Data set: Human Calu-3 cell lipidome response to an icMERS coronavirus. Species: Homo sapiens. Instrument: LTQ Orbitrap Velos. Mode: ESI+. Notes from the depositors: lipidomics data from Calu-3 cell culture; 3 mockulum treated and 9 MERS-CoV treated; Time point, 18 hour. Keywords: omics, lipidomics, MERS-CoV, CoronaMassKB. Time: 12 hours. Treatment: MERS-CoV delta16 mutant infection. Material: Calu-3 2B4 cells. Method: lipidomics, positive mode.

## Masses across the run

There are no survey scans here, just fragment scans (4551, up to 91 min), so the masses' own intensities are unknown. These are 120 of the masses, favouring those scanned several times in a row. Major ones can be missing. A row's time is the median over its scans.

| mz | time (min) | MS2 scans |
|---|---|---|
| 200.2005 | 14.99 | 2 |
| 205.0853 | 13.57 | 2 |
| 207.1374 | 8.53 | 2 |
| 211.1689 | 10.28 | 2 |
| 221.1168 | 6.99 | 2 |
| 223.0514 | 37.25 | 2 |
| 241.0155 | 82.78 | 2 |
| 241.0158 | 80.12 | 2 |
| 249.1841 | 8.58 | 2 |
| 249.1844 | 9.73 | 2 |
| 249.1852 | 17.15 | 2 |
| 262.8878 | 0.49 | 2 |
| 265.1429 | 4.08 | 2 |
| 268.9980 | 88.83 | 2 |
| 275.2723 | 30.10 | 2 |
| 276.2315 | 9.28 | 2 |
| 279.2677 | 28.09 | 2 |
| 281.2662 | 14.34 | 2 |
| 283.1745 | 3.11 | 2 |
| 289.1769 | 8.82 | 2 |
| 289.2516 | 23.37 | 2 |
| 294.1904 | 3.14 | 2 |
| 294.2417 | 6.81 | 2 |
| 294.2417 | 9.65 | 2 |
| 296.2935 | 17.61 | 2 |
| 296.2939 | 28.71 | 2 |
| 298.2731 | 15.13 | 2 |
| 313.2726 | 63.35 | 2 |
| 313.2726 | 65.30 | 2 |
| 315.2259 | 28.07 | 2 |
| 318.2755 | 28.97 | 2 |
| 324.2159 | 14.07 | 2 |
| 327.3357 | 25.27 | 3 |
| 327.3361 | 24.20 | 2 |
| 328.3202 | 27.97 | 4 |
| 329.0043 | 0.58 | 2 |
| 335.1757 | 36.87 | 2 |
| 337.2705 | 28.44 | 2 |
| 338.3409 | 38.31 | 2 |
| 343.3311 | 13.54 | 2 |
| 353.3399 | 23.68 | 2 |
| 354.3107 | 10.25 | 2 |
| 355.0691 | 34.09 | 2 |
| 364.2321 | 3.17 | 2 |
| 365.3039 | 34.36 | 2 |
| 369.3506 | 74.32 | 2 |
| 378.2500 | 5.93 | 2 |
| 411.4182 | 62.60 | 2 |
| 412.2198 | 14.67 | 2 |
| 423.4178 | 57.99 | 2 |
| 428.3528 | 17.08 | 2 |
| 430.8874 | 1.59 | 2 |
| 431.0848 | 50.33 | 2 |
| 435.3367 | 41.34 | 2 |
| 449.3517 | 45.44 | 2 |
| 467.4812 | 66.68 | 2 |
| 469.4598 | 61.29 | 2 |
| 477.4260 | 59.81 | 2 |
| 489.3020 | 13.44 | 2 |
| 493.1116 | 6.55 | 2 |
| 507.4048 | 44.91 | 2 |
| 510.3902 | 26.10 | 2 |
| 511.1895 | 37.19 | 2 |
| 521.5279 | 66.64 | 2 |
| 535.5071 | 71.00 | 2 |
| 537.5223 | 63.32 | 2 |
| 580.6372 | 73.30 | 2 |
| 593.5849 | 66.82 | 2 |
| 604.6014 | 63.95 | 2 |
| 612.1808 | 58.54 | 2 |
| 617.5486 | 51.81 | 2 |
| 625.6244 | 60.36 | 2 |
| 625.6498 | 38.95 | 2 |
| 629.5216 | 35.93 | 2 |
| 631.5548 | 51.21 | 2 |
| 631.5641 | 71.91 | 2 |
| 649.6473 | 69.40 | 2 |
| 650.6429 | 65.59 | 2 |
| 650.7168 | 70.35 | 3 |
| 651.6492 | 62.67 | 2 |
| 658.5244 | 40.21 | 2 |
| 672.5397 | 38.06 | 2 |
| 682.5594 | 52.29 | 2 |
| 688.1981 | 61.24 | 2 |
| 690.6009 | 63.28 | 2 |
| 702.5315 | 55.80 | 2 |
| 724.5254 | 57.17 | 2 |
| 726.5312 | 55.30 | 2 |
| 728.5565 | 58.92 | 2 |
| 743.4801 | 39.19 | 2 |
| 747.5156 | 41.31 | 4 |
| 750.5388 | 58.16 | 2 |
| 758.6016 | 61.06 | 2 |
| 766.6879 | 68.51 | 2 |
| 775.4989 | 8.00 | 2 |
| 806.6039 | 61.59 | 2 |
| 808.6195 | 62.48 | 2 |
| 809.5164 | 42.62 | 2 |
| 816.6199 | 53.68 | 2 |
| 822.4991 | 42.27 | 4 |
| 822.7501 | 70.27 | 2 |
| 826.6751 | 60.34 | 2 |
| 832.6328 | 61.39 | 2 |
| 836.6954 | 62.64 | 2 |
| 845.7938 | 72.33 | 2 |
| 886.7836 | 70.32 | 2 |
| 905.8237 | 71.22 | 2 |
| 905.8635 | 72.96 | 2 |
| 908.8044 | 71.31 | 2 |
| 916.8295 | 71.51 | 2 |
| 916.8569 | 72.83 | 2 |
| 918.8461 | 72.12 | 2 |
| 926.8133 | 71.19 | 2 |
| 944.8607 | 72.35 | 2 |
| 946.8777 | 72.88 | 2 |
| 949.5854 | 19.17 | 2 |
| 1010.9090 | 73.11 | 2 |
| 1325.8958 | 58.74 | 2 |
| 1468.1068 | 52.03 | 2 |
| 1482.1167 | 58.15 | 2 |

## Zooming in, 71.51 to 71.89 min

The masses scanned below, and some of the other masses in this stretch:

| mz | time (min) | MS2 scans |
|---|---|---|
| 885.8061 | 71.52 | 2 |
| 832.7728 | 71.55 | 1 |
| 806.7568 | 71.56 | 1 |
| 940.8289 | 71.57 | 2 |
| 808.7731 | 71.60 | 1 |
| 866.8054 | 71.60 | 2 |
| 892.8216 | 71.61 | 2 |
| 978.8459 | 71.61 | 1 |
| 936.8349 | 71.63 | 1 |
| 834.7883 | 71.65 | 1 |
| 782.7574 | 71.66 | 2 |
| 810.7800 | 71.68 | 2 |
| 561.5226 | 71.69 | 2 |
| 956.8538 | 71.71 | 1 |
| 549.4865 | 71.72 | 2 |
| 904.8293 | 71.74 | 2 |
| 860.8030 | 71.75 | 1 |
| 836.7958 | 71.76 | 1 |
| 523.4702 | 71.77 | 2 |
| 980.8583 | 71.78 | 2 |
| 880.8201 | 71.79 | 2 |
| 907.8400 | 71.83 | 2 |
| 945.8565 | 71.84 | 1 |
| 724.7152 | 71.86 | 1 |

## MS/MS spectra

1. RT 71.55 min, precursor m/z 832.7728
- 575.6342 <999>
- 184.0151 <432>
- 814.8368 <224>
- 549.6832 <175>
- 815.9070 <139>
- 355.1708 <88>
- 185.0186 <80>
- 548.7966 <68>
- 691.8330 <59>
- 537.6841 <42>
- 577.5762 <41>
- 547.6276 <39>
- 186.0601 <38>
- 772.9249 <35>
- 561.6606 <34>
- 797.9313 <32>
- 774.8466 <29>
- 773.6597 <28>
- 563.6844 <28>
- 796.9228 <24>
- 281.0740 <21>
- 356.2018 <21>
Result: Best ion formula, uncertain: C53H102NO5+.

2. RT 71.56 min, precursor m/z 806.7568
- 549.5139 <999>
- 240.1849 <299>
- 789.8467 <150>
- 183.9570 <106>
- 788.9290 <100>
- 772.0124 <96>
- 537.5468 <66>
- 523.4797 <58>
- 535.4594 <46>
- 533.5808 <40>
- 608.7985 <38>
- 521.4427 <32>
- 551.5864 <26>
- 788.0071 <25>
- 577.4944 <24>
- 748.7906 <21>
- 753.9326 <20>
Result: Best ion formula, uncertain: C51H100NO5+.

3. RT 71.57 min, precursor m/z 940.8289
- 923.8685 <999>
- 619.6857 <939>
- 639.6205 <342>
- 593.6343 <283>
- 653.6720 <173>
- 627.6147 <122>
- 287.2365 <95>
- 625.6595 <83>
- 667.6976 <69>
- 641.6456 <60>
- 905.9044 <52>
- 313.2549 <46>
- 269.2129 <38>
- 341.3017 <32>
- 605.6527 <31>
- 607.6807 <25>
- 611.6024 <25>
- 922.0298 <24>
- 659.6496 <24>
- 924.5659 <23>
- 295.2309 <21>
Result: Best ion formula, uncertain: C60H110NO6+.

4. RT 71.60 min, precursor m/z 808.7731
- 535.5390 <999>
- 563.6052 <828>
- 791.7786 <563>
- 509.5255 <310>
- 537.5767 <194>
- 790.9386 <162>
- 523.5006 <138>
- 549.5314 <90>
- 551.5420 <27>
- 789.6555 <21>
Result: Best ion formula, uncertain: C51H102NO5+.

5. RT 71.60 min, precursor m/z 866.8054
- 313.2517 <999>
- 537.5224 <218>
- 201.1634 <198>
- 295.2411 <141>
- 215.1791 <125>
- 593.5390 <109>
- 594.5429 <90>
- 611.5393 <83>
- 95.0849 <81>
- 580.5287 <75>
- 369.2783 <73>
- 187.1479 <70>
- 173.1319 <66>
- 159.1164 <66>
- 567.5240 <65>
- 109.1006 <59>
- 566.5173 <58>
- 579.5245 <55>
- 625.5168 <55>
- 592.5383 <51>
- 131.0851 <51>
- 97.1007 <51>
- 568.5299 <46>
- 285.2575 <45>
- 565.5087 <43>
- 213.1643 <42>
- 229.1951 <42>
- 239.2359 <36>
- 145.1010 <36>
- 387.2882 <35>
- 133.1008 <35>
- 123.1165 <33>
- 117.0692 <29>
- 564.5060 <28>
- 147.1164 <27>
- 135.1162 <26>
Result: Best ion formula, uncertain: C54H106NO6+. What was isolated is the M+2 isotope of that ion.

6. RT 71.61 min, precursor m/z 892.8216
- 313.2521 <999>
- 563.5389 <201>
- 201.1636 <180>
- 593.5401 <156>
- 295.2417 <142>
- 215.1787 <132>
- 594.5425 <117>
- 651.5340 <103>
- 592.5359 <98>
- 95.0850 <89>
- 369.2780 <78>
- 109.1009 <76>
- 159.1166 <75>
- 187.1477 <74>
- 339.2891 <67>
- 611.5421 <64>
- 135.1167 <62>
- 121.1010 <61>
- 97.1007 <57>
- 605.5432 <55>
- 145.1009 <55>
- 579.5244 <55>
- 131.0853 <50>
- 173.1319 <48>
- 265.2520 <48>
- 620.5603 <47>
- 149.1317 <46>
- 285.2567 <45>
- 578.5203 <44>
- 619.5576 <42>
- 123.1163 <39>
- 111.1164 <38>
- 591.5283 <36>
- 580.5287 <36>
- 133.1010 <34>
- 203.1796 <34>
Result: Best ion formula, uncertain: C56H108NO6+.

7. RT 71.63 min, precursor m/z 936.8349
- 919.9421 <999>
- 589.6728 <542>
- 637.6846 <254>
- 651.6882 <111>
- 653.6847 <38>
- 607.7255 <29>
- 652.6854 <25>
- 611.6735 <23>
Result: Best ion formula, uncertain: C61H110NO5+. A better scan would help confirm this.

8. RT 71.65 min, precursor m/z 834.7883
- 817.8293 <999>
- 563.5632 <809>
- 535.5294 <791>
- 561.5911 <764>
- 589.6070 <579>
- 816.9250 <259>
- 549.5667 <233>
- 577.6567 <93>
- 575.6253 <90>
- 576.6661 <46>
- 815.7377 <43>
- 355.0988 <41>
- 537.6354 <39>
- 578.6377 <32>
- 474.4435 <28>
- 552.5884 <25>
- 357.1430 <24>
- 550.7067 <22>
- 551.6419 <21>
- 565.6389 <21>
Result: Best ion formula, uncertain: C53H104NO5+. Much of the strong signal is not assigned to this ion.

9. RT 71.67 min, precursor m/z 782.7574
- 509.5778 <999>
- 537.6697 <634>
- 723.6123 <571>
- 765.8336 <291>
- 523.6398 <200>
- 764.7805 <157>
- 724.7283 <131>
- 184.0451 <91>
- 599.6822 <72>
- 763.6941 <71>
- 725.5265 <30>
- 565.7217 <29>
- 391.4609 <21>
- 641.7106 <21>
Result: Best ion formula, uncertain: C49H100NO5+. Much of the strong signal is not assigned to this ion.

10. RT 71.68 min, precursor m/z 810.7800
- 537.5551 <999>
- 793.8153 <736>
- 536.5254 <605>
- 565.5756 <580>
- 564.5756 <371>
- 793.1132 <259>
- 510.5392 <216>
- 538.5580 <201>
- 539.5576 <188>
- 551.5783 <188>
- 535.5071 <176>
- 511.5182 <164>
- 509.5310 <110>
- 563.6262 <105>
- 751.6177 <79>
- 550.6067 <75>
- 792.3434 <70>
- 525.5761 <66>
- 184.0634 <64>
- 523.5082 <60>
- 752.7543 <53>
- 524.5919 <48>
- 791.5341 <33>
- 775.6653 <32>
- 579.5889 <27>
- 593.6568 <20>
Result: Best ion formula, uncertain: C51H102NO5+. What was isolated is the M+2 isotope of that ion.

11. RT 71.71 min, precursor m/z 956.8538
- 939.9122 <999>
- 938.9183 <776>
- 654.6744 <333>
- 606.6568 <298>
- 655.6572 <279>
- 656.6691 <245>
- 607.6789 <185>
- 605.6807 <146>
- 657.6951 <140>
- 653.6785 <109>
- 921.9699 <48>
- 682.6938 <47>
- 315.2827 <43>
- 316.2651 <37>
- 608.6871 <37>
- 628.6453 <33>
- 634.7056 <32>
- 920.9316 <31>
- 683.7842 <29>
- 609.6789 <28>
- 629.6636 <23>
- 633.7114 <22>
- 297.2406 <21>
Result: The ion is C61H112NO6+. What was isolated is the M+2 isotope of that ion.

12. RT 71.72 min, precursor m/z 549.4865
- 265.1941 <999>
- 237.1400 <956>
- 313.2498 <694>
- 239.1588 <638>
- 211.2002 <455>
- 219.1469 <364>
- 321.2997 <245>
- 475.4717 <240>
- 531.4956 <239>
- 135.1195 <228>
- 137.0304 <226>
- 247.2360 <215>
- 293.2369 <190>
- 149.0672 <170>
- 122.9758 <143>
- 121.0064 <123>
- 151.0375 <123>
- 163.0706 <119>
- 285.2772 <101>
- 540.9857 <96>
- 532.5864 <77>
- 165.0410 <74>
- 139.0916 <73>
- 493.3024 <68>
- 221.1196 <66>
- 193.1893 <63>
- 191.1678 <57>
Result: Best ion formula, uncertain: C35H65O4+.

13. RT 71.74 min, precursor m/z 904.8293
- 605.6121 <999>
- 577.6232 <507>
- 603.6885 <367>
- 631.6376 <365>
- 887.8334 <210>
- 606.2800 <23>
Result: Best ion formula, uncertain: C57H110NO6+.

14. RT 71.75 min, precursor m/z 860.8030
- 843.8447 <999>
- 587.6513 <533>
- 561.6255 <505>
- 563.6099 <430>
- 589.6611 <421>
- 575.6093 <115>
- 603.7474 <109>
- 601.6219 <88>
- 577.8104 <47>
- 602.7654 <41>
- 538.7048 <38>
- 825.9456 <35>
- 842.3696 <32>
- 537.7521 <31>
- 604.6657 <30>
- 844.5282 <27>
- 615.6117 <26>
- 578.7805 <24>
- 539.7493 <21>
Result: Best ion formula, uncertain: C55H106NO5+. A better scan would help confirm this.

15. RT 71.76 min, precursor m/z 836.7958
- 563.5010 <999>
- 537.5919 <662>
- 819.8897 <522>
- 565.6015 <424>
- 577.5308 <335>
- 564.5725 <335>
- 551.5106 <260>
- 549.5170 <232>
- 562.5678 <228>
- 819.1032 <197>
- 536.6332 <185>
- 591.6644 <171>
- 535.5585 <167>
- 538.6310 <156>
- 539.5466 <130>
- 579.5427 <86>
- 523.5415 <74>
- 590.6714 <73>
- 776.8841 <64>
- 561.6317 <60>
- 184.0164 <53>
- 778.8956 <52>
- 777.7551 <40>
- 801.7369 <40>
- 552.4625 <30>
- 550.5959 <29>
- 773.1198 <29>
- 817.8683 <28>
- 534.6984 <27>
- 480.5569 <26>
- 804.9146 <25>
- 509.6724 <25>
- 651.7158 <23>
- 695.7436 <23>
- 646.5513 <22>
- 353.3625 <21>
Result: Best ion formula, uncertain: C53H104NO5+. What was isolated is the M+2 isotope of that ion.

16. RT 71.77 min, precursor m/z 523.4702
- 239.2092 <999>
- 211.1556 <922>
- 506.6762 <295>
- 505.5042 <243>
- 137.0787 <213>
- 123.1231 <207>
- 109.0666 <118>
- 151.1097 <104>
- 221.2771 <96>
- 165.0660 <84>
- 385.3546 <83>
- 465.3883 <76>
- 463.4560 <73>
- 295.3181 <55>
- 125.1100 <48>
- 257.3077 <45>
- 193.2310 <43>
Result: The ion is C33H63O4+. A better scan would help confirm this.

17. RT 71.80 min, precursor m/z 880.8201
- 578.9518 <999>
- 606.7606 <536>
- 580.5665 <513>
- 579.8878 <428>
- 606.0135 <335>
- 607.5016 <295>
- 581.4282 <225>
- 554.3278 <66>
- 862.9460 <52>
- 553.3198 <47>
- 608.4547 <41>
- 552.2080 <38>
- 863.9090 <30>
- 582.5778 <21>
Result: Best ion formula, uncertain: C55H108NO6+. What was isolated is the M+2 isotope of that ion.

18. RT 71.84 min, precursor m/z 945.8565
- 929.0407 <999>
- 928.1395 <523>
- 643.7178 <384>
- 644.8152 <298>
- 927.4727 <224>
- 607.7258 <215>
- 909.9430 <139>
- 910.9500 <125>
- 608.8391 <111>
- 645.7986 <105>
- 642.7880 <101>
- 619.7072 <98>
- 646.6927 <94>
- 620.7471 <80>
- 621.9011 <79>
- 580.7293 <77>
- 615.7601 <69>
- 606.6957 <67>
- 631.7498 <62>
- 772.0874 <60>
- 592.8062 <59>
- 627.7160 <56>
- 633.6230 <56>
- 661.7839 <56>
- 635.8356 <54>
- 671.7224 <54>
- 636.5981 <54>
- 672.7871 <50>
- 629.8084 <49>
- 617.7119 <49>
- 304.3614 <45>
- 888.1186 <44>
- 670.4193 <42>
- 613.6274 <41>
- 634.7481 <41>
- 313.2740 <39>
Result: Best ion formula, uncertain: C59H113N2O6+. This ion alone may not settle the call.

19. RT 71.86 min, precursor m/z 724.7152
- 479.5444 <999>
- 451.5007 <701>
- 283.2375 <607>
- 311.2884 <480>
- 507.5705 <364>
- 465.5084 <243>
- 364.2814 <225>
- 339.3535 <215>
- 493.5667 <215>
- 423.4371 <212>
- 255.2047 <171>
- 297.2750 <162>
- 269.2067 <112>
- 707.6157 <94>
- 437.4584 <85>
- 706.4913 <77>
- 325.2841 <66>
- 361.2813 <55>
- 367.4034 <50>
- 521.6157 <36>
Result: Best ion formula, uncertain: C46H94NO4+. A better scan would help confirm this. Much of the strong signal is not assigned to this ion.

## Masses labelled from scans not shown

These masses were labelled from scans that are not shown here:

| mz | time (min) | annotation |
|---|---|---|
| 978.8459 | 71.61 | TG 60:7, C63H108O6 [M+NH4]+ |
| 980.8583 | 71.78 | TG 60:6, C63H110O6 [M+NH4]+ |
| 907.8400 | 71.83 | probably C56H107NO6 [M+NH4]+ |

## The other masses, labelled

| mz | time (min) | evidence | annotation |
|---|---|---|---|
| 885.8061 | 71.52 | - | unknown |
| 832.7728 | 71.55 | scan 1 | tentatively C53H102NO5+ |
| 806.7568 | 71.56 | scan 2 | tentatively C51H100NO5+ |
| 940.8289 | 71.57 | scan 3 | tentatively C60H110NO6+ |
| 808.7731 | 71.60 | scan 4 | tentatively C51H102NO5+ |
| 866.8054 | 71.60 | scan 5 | perhaps an isotope peak of C54H106NO6+ |
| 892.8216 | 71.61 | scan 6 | perhaps an isotope peak of C56H108NO6+ |
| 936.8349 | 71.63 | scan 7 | tentatively C61H110NO5+ |
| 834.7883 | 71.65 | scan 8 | tentatively C53H104NO5+ (the spectrum may be mixed) |
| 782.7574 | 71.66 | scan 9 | tentatively C49H100NO5+ (the spectrum may be mixed) |
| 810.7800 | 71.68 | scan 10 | perhaps an isotope peak of C51H102NO5+ |
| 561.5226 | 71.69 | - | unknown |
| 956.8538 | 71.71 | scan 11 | perhaps an isotope peak of C61H112NO6+ |
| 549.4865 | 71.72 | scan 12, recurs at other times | tentatively C35H65O4+ (perhaps background, or a peak's tail) |
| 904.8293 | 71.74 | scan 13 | tentatively C57H110NO6+ |
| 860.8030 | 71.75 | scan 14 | tentatively C55H106NO5+ |
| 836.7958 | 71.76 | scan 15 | perhaps an isotope peak of C53H104NO5+ |
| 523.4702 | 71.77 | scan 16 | probably C33H63O4+ |
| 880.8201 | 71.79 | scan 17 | perhaps an isotope peak of C55H108NO6+ |
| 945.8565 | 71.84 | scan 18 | tentatively C59H113N2O6+ |
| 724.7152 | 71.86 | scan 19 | tentatively C46H94NO4+ (the spectrum may be mixed) |